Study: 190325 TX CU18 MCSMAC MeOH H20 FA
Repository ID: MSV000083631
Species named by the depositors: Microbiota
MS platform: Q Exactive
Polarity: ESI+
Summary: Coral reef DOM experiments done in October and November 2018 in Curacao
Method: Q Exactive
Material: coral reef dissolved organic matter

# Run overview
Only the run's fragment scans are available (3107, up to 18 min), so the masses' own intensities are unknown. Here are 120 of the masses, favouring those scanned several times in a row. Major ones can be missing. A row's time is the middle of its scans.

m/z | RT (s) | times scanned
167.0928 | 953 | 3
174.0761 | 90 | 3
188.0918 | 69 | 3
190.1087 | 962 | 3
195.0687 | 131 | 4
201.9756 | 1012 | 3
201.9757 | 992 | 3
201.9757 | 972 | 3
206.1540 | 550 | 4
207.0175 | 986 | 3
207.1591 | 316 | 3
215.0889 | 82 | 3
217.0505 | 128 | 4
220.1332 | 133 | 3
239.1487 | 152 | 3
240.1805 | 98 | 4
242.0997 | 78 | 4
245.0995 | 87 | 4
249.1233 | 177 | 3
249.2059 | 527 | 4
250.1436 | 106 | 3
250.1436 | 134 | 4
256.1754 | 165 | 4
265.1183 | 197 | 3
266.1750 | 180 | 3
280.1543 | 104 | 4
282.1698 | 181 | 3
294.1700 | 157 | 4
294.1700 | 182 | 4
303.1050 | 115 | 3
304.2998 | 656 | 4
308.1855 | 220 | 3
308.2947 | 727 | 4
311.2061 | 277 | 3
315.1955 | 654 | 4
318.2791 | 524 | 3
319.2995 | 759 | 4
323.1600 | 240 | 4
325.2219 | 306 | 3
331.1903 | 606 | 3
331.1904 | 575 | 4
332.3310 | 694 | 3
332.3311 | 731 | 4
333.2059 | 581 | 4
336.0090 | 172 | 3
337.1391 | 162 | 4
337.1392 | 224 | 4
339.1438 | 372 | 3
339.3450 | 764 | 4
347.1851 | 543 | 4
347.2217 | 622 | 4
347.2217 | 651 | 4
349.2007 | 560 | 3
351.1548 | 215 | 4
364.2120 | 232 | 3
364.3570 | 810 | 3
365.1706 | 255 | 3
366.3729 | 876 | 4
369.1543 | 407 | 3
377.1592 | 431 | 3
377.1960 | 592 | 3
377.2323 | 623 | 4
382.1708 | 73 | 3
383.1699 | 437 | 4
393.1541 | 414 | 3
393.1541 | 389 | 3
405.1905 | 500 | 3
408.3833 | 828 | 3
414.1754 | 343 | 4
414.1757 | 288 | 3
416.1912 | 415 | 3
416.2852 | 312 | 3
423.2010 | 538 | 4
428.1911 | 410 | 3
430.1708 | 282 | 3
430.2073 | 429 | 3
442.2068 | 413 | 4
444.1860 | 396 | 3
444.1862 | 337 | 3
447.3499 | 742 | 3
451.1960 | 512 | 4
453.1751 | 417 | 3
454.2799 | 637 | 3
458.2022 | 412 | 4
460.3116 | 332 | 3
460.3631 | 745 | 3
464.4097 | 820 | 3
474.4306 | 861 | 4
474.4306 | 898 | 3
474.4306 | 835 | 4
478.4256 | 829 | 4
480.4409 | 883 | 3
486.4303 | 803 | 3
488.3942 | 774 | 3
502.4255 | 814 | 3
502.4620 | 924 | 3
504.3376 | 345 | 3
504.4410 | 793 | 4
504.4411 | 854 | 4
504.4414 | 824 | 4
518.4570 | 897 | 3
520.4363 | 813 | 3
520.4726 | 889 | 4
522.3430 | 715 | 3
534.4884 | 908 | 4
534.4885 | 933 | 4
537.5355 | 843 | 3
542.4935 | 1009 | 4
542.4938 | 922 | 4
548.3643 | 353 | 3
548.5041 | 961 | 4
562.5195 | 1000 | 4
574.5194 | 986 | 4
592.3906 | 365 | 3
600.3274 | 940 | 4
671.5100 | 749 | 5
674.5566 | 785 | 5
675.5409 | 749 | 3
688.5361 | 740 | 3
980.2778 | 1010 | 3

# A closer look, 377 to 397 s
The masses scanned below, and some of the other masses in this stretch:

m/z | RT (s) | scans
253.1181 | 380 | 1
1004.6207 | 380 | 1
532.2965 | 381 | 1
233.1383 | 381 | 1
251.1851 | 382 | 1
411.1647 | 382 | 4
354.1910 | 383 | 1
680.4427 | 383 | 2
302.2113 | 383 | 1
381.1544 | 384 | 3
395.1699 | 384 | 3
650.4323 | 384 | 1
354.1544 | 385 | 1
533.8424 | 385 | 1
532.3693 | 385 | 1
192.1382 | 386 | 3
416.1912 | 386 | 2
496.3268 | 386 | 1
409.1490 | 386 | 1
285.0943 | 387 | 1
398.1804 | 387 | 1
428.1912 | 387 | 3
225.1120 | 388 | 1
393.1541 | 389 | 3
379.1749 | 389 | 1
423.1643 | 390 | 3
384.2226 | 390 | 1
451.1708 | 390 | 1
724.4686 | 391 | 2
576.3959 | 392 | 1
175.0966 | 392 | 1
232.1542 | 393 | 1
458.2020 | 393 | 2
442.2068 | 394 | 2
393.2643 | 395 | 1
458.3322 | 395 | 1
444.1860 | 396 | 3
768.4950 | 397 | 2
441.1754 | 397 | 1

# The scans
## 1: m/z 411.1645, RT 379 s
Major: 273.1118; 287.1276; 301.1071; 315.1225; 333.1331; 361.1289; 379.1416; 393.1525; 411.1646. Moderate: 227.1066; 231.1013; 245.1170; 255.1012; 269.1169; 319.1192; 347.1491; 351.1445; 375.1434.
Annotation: C20H27O9+; most likely C20H26O9 as [M+H]+. No structure assigned.
Annotated peaks:
- 227.1066: C15H15O2+
- 231.1013: C14H15O3+
- 245.1170: C15H17O3+
- 269.1169: C17H17O3+
- 273.1118: C16H17O4+
- 287.1276: C17H19O4+
- 301.1071: C17H17O5+
- 315.1225: C18H19O5+
- 319.1192: C17H19O6+ (C3H8O3 lost)
- 333.1331: C18H21O6+ (C2H6O3 lost)
- 347.1491: C19H23O6+ (CH2O2 + H2O lost)
- 351.1445: C18H23O7+ (C2H4O2 lost)
- 361.1289: C19H21O7+
- 411.1646: precursor

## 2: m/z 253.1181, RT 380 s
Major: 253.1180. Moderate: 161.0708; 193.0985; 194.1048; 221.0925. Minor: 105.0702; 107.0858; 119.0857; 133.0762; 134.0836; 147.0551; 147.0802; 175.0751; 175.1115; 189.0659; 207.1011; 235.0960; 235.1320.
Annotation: C12H17N2O4+; most likely C12H16N2O4 as [M+H]+. No structure assigned.
Possible structures for C12H16N2O4 [M+H]+ (probability):
- 0.11 methyl 3-[5-(3-methoxy-3-oxopropyl)pyrazin-2-yl]propanoate, COC(=O)CCc1cnc(CCC(=O)OC)cn1
- 0.89 something else
Annotated peaks:
- 105.0702: C8H9+
- 107.0858: C8H11+
- 119.0857: C9H11+
- 133.0762: C8H9N2+
- 147.0551: C8H7N2O+
- 147.0802: C10H11O+
- 161.0708: C9H9N2O+ (C3H8O3 lost)
- 175.0751: C11H11O2+ (CH6N2O2 lost)
- 189.0659: C10H9N2O2+
- 193.0985: C10H13N2O2+ (C2H4O2 lost)
- 194.1048: C10H14N2O2+•
- 221.0925: C11H13N2O3+ (CH4O lost)
- 253.1180: precursor

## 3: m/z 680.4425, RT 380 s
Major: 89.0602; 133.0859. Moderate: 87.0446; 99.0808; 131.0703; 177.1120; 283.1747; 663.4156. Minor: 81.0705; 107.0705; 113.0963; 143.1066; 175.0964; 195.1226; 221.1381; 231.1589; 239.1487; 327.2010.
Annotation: Tentatively OCCOCCOCCOCCOCCOCCOCCCCOCCOCCOCCOCCOCCOCCOCCO or a related isomer (C30H62O15, [M+NH4]+). Class: Organooxygen compounds.
Annotated peaks:
- 81.0705: C6H9+
- 87.0446: C4H7O2+
- 89.0602: C4H9O2+
- 99.0808: C6H11O+
- 131.0703: C6H11O3+
- 133.0859: C6H13O3+
- 143.1066: C8H15O2+
- 177.1120: C8H17O4+
- 221.1381: C10H21O5+
- 239.1487: C10H23O6+

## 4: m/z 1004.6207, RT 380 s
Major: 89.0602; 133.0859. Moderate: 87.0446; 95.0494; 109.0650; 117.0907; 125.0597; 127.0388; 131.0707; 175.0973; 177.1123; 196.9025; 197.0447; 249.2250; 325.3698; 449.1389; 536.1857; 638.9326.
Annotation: Likely OCCOCCOCCOCCOCCOCCOCCOCCOCCOCCOCCOCCOCCOCCOCCOCCOCCOCCOCCOCCOCCOCCO (C44H90O23, [M+NH4]+). Class: Organooxygen compounds.
Possible structures for C44H90O23 [M+NH4]+ (probability):
- 0.71 OCCOCCOCCOCCOCCOCCOCCOCCOCCOCCOCCOCCOCCOCCOCCOCCOCCOCCOCCOCCOCCOCCO
- 0.29 something else
Annotated peaks:
- 87.0446: C4H7O2+
- 89.0602: C4H9O2+ (piece *CCOCCO)
- 95.0494: C6H7O+
- 109.0650: C7H9O+
- 117.0907: C6H13O2+
- 125.0597: C7H9O2+
- 127.0388: C6H7O3+
- 131.0707: C6H11O3+
- 133.0859: C6H13O3+ (piece *CCOCCOCCO)
- 175.0973: C8H15O4+
- 177.1123: C8H17O4+ (piece *CCOCCOCCOCCO)
- 197.0447: C9H9O5+

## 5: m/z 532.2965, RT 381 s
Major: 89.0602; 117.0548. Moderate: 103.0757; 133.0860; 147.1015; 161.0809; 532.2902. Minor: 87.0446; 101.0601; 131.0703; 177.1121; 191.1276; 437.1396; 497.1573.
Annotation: Tentatively COC(=O)COCCOCCOCCOCCOCCOCCOCCOCCOCC(=O)OC or a related isomer (C22H42O13, [M+NH4]+).
Possible structures for C22H42O13 [M+NH4]+ (probability):
- 0.42 COC(=O)COCCOCCOCCOCCOCCOCCOCCOCCOCC(=O)OC
- 0.26 O=C(O)CCOCCOCCOCCOCCOCCOCCOCCOCCOCCC(=O)O
- 0.32 something else
Annotated peaks:
- 87.0446: C4H7O2+
- 89.0602: C4H9O2+
- 103.0757: C5H11O2+
- 117.0548: C5H9O3+
- 133.0860: C6H13O3+
- 147.1015: C7H15O3+
- 161.0809: C7H13O4+
- 177.1121: C8H17O4+
- 191.1276: C9H19O4+

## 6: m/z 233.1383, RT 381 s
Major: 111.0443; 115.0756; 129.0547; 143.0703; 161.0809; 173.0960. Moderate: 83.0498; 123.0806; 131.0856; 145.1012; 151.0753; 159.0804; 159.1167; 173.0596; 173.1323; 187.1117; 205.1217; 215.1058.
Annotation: C11H21O5+; most likely C11H20O5 as [M+H]+. No structure assigned.
Possible structures for C11H20O5 [M+H]+ (probability):
- 0.15 6-O-(4-hydroxybutyl) 1-O-methyl hexanedioate, COC(=O)CCCCC(=O)OCCCCO
- 0.09 7-(4-hydroxybutoxy)-7-oxoheptanoic acid, O=C(O)CCCCCC(=O)OCCCCO
- 0.04 7-(3-hydroxybutoxy)-7-oxoheptanoic acid, CC(O)CCOC(=O)CCCCCC(=O)O
- 0.72 something else
Annotated peaks:
- 83.0498: C5H7O+
- 111.0443: C6H7O2+
- 115.0756: C6H11O2+
- 123.0806: C8H11O+
- 129.0547: C6H9O3+
- 131.0856: C10H11+
- 143.0703: C7H11O3+ (C4H10O2 lost)
- 151.0753: C9H11O2+
- 161.0809: C7H13O4+ (C4H8O lost)

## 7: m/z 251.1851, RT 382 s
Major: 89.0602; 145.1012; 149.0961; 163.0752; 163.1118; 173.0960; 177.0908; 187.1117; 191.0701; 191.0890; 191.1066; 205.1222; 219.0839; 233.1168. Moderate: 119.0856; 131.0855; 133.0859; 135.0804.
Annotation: Best ion formula, uncertain: C12H27O5+. Much of the strong signal is not assigned to this ion.

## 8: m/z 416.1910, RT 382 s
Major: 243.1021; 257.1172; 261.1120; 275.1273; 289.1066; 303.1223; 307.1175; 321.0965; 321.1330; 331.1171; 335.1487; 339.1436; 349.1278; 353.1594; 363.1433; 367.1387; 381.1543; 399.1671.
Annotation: C19H30NO9+; most likely C19H26O9 as [M+NH4]+. No structure assigned.

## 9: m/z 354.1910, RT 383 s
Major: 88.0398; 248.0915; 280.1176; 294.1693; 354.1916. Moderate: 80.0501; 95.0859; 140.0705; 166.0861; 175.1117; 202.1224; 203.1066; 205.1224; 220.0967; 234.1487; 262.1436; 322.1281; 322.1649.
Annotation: C18H28NO6+; most likely C18H27NO6 as [M+H]+. No structure assigned.
Possible structures for C18H27NO6 [M+H]+ (probability):
- 0.14 COC(=O)CC1C(C(C)=CC=CC(C)C(=O)OC)CNC1C(=O)OC (in silico)
- 0.86 something else
Annotated peaks:
- 80.0501: C5H6N+
- 88.0398: C3H6NO2+
- 95.0859: C7H11+
- 140.0705: C7H10NO2+
- 166.0861: C9H12NO2+
- 175.1117: C12H15O+
- 202.1224: C13H16NO+
- 203.1066: C13H15O2+
- 205.1224: C13H17O2+
- 220.0967: C12H14NO3+
- 234.1487: C14H20NO2+
- 262.1436: C15H20NO3+ (C3H8O3 lost)
- 280.1176: C14H18NO5+ (C4H10O lost)
- 322.1649: C17H24NO5+ (CH4O lost)
- 354.1916: precursor

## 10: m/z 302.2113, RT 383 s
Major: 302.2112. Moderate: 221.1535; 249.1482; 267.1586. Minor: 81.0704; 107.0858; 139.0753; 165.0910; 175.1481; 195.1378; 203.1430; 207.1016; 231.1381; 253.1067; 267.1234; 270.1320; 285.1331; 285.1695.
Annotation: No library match. No formula scored well. Small ions: 107.0858 C8H11+, 81.0704 C6H9+.

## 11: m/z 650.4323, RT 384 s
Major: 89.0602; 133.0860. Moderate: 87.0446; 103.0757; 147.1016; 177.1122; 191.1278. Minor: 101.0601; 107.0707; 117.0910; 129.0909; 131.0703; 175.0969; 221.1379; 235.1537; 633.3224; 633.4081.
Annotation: C29H64NO14+; most likely C29H60O14 as [M+NH4]+. No structure assigned. Class: Organooxygen compounds.
Annotated peaks:
- 87.0446: C4H7O2+
- 89.0602: C4H9O2+
- 101.0601: C5H9O2+
- 103.0757: C5H11O2+
- 131.0703: C6H11O3+
- 133.0860: C6H13O3+
- 147.1016: C7H15O3+
- 177.1122: C8H17O4+
- 191.1278: C9H19O4+

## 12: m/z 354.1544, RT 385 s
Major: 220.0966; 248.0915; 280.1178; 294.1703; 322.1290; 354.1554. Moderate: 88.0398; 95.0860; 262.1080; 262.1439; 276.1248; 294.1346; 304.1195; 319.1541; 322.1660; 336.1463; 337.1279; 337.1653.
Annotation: C17H24NO7+; most likely C17H23NO7 as [M+H]+. No structure assigned.
Annotated peaks:
- 88.0398: C3H6NO2+
- 95.0860: C7H11+
- 220.0966: C12H14NO3+
- 248.0915: C13H14NO4+
- 262.1080: C14H16NO4+ (C3H8O3 lost)
- 262.1439: C15H20NO3+ (C2H4O4 lost)
- 280.1178: C14H18NO5+ (C3H6O2 lost)
- 294.1346: C15H20NO5+ (C2H4O2 lost)
- 304.1195: C16H18NO5+
- 322.1290: C16H20NO6+ (CH4O lost)
- 354.1554: precursor

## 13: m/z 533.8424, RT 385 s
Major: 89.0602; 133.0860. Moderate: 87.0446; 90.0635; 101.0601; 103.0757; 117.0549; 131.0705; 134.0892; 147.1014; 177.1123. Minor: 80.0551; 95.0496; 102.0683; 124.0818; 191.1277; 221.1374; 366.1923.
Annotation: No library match. No formula scored well. Small ions: 147.1014 C7H15O3+, 133.0860 C6H13O3+, 131.0705 C6H11O3+, 117.0549 C5H9O3+, 103.0757 C5H11O2+, 101.0601 C5H9O2+, 89.0602 C4H9O2+, 87.0446 C4H7O2+. Often a marker: 133.0860 (polyethylene glycol unit), 89.0602 (polyethylene glycol unit); isomers are possible.

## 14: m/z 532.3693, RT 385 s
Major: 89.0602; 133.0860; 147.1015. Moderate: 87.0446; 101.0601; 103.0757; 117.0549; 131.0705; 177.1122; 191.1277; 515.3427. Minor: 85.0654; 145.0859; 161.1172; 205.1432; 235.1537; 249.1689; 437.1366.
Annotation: C24H54NO11+; most likely C24H50O11 as [M+NH4]+. No structure assigned.
Possible structures for C24H50O11 [M+NH4]+ (probability):
- 0.11 COCCOCCOCCOCCOCCOCCOCCOCCOCCOCCOC(C)C
- 0.89 something else
Annotated peaks:
- 87.0446: C4H7O2+
- 89.0602: C4H9O2+
- 101.0601: C5H9O2+
- 103.0757: C5H11O2+
- 117.0549: C5H9O3+
- 131.0705: C6H11O3+
- 133.0860: C6H13O3+
- 147.1015: C7H15O3+
- 161.1172: C8H17O3+
- 177.1122: C8H17O4+
- 191.1277: C9H19O4+
- 205.1432: C10H21O4+
- 515.3427: C24H51O11+ (NH3 lost)

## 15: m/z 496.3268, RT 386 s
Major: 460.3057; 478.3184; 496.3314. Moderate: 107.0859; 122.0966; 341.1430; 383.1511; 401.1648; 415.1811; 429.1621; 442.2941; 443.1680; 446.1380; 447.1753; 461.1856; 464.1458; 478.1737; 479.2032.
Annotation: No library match. Ranked ion formulas (unconfirmed): C27H46NO7+, score 0.75. If right, neutral C27H45NO7, [M+H]+. Under C27H46NO7+: assigned ions: 478.3184 C27H44NO6+, 460.3057 C27H42NO5+, 122.0966 C8H12N+, 107.0859 C8H11+. Mass differences fit H2O to 478.3184, 2 H2O to 460.3057.

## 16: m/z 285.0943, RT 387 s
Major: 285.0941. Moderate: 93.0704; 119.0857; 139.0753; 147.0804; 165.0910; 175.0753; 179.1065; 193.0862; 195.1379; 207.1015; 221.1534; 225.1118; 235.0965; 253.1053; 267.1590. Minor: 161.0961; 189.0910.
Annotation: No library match. No formula scored well. Small ions: 161.0961 C11H13O+, 147.0804 C10H11O+, 119.0857 C9H11+, 93.0704 C7H9+.

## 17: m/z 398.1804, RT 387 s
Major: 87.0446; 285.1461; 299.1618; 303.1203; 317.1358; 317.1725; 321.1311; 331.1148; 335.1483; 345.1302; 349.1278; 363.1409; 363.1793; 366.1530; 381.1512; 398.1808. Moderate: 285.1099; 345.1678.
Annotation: Best ion formula, uncertain: C19H28NO8+. Another ion of the same compound would help confirm this.

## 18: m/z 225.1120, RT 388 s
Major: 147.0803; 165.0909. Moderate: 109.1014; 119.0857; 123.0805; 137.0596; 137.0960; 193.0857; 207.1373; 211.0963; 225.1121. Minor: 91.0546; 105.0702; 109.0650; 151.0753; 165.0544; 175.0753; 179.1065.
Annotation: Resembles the [M+H]+ spectrum of Papyracillic acid A (C=C1C(C)C(C)(O)OC12OC(=O)C=C2OC, m/z 227.0914); the precursor differs by +CH2 -O. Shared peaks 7, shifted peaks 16. That gives C12H16O4 ([M+H]+). The formula is firmer than the structure.
Annotated peaks:
- 91.0546: C7H7+
- 105.0702: C8H9+
- 109.0650: C7H9O+
- 109.1014: C8H13+
- 119.0857: C9H11+
- 123.0805: C8H11O+
- 137.0596: C8H9O2+ (C4H8O2 lost)
- 137.0960: C9H13O+ (C3H4O3 lost)
- 147.0803: C10H11O+ (C2H6O3 lost)
- 151.0753: C9H11O2+ (C3H6O2 lost)
- 165.0909: C10H13O2+ (C2H4O2 lost)
- 175.0753: C11H11O2+
- 179.1065: C11H15O2+ (CH2O2 lost)
- 225.1121: precursor

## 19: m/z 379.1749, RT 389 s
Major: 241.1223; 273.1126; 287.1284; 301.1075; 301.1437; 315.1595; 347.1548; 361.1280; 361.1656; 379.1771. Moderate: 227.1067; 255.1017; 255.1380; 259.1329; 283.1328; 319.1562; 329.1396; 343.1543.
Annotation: The ion is C20H27O7+.
Annotated peaks:
- 227.1067: C15H15O2+
- 241.1223: C16H17O2+
- 255.1380: C17H19O2+
- 259.1329: C16H19O3+
- 273.1126: C16H17O4+
- 283.1328: C18H19O3+
- 287.1284: C17H19O4+ (C3H8O3 lost)
- 301.1075: C17H17O5+
- 301.1437: C18H21O4+ (C2H6O3 lost)
- 315.1595: C19H23O4+ (CH2O2 + H2O lost)
- 329.1396: C19H21O5+
- 343.1543: C20H23O5+ (2 H2O lost)
- 361.1656: C20H25O6+ (H2O lost)
- 379.1771: precursor

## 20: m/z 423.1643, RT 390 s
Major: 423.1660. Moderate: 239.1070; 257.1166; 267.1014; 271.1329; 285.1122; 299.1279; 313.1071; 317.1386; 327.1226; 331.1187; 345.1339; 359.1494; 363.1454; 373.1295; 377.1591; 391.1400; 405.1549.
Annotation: The ion is C21H27O9+.
Annotated peaks:
- 239.1070: C16H15O2+
- 271.1329: C17H19O3+
- 285.1122: C17H17O4+
- 299.1279: C18H19O4+
- 313.1071: C18H17O5+
- 317.1386: C18H21O5+
- 327.1226: C19H19O5+
- 331.1187: C18H19O6+ (C3H8O3 lost)
- 345.1339: C19H21O6+ (C2H6O3 lost)
- 359.1494: C20H23O6+ (CH2O2 + H2O lost)
- 363.1454: C19H23O7+ (C2H4O2 lost)
- 373.1295: C20H21O7+
- 391.1400: C20H23O8+ (CH4O lost)
- 405.1549: C21H25O8+ (H2O lost)
- 423.1660: precursor

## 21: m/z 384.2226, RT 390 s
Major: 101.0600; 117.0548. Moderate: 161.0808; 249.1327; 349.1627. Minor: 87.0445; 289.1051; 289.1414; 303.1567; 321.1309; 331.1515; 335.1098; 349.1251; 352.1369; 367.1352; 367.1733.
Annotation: C16H34NO9+; most likely C16H30O9 as [M+NH4]+. No structure assigned.
Possible structures for C16H30O9 [M+NH4]+ (probability):
- 0.10 CCOC(=O)CCOCCOCCOCCOCCOCC(=O)OC
- 0.05 COC(=O)COCCOCCOCCOCCOCCOCC(C)=O (in silico)
- 0.85 something else
Annotated peaks:
- 101.0600: C5H9O2+
- 117.0548: C5H9O3+
- 161.0808: C7H13O4+

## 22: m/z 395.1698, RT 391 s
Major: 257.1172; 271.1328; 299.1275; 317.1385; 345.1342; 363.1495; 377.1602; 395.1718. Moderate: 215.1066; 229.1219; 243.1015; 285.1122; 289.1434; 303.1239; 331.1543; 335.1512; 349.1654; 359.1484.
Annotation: C20H27O8+; most likely C20H26O8 as [M+H]+. No structure assigned.
Annotated peaks:
- 215.1066: C14H15O2+
- 229.1219: C15H17O2+
- 243.1015: C15H15O3+
- 257.1172: C16H17O3+
- 271.1328: C17H19O3+
- 285.1122: C17H17O4+
- 289.1434: C17H21O4+
- 299.1275: C18H19O4+
- 303.1239: C17H19O5+ (C3H8O3 lost)
- 317.1385: C18H21O5+ (C2H6O3 lost)
- 331.1543: C19H23O5+ (CH2O2 + H2O lost)
- 345.1342: C19H21O6+
- 349.1654: C19H25O6+ (CH2O2 lost)
- 377.1602: C20H25O7+ (H2O lost)
- 395.1718: precursor

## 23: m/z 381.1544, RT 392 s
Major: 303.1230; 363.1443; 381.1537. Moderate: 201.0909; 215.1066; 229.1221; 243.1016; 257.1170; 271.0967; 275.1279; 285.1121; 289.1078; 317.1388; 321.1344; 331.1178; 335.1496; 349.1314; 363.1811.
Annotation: C19H25O8+; most likely C19H24O8 as [M+H]+. No structure assigned.
Annotated peaks:
- 201.0909: C13H13O2+
- 215.1066: C14H15O2+
- 229.1221: C15H17O2+
- 243.1016: C15H15O3+
- 257.1170: C16H17O3+
- 271.0967: C16H15O4+
- 275.1279: C16H19O4+
- 285.1121: C17H17O4+
- 289.1078: C16H17O5+ (C3H8O3 lost)
- 303.1230: C17H19O5+ (C2H6O3 lost)
- 317.1388: C18H21O5+ (CH2O2 + H2O lost)
- 321.1344: C17H21O6+ (C2H4O2 lost)
- 331.1178: C18H19O6+
- 335.1496: C18H23O6+ (CH2O2 lost)
- 363.1443: C19H23O7+ (H2O lost)
- 381.1537: precursor

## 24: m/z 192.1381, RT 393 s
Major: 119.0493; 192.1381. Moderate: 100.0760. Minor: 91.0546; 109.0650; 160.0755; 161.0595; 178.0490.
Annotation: The ion is C12H18NO+. Class: Benzene and substituted derivatives.
Annotated peaks:
- 100.0760: C5H10NO+ (C7H8 lost)
- 119.0493: C8H7O+ (C4H11N lost)
- 192.1381: precursor

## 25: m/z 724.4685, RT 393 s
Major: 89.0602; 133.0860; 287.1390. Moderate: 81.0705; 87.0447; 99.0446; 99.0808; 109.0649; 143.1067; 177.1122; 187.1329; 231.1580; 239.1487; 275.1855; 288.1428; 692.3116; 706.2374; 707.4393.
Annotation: C32H70NO16+; most likely C32H66O16 as [M+NH4]+. No structure assigned. Class: Organooxygen compounds.
Annotated peaks:
- 81.0705: C6H9+
- 87.0447: C4H7O2+
- 89.0602: C4H9O2+
- 99.0446: C5H7O2+
- 99.0808: C6H11O+
- 109.0649: C7H9O+
- 133.0860: C6H13O3+
- 143.1067: C8H15O2+
- 177.1122: C8H17O4+
- 187.1329: C10H19O3+
- 239.1487: C10H23O6+
- 275.1855: C14H27O5+

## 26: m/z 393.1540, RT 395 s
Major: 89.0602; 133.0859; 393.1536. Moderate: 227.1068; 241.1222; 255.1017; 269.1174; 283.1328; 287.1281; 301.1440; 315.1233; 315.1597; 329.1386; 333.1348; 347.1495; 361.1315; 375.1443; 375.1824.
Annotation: The ion is C20H25O8+.
Annotated peaks:
- 89.0602: C4H9O2+
- 133.0859: C6H13O3+
- 227.1068: C15H15O2+
- 241.1222: C16H17O2+
- 255.1017: C16H15O3+
- 269.1174: C17H17O3+
- 283.1328: C18H19O3+
- 287.1281: C17H19O4+
- 301.1440: C18H21O4+ (C2H4O4 lost)
- 315.1233: C18H19O5+ (C2H6O3 lost)
- 315.1597: C19H23O4+ (CH2O4 lost)
- 329.1386: C19H21O5+ (CH2O2 + H2O lost)
- 333.1348: C18H21O6+ (C2H4O2 lost)
- 347.1495: C19H23O6+ (CH2O2 lost)
- 375.1443: C20H23O7+ (H2O lost)
- 393.1536: precursor

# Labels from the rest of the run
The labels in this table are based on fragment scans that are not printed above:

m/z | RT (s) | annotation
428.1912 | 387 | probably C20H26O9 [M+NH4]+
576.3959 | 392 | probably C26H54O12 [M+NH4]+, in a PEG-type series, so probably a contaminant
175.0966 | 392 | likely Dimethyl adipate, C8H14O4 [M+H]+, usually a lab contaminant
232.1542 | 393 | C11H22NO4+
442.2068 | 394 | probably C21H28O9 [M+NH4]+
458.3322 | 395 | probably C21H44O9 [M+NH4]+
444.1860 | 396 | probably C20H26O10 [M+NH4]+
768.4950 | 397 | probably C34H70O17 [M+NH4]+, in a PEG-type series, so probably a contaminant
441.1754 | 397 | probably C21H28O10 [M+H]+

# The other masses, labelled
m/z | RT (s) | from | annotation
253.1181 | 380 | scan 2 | probably C12H16N2O4 [M+H]+
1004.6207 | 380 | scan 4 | likely OCCOCCOCCOCCOCCOCCOCCOCCOCCOCCOCCOCCOCCOCCOCCOCCOCCOCCOCCOCCOCCOCCO, C44H90O23 [M+NH4]+, usually a lab contaminant
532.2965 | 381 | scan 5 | tentatively COC(=O)COCCOCCOCCOCCOCCOCCOCCOCCOCC(=O)OC or an isomer, C22H42O13 [M+NH4]+, usually a lab contaminant
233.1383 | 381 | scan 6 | probably C11H20O5 [M+H]+
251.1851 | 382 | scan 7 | tentatively C12H27O5+ (the spectrum may be mixed)
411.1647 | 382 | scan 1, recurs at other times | probably C20H26O9 [M+H]+ (perhaps background, or a peak's tail)
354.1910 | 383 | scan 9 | probably C18H27NO6 [M+H]+
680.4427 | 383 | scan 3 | tentatively OCCOCCOCCOCCOCCOCCOCCCCOCCOCCOCCOCCOCCOCCOCCO or an isomer, C30H62O15 [M+NH4]+, usually a lab contaminant
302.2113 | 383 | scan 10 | unlabelled
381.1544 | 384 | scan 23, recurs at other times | probably C19H24O8 [M+H]+ (perhaps background, or a peak's tail)
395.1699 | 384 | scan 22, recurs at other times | probably C20H26O8 [M+H]+ (perhaps background, or a peak's tail)
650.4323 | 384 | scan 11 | probably C29H60O14 [M+NH4]+, in a PEG-type series, so probably a contaminant
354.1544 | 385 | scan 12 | probably C17H23NO7 [M+H]+
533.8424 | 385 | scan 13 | unlabelled
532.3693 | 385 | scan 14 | probably C24H50O11 [M+NH4]+, in a PEG-type series, so probably a contaminant
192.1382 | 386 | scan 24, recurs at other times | C12H18NO+ (perhaps background, or a peak's tail)
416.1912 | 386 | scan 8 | probably C19H26O9 [M+NH4]+
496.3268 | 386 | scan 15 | unlabelled
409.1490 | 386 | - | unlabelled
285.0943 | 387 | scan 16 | unlabelled
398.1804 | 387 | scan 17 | tentatively C19H28NO8+
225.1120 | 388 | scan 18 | probably C12H16O4 [M+H]+
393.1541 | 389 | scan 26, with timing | probably [M+H-H2O]+ of the molecule that gives 428.1912 (C20H26O9)
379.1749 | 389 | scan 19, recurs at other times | C20H27O7+ (perhaps background, or a peak's tail)
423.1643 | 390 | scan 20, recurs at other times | C21H27O9+ (perhaps background, or a peak's tail)
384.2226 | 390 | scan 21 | probably C16H30O9 [M+NH4]+
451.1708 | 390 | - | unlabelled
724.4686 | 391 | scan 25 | probably C32H66O16 [M+NH4]+, in a PEG-type series, so probably a contaminant
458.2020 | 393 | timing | probably [M+NH4]+ of the molecule that gives 441.1754 (C21H28O10)
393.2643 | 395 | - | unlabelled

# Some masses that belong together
- At 387 s, 2 masses probably come from one molecule, C20H26O9: 428.1912 [M+NH4]+ and 393.1541 [M+H-H2O]+.
- At 397 s, 2 masses probably come from one molecule, C21H28O10: 441.1754 [M+H]+ and 458.2020 [M+NH4]+.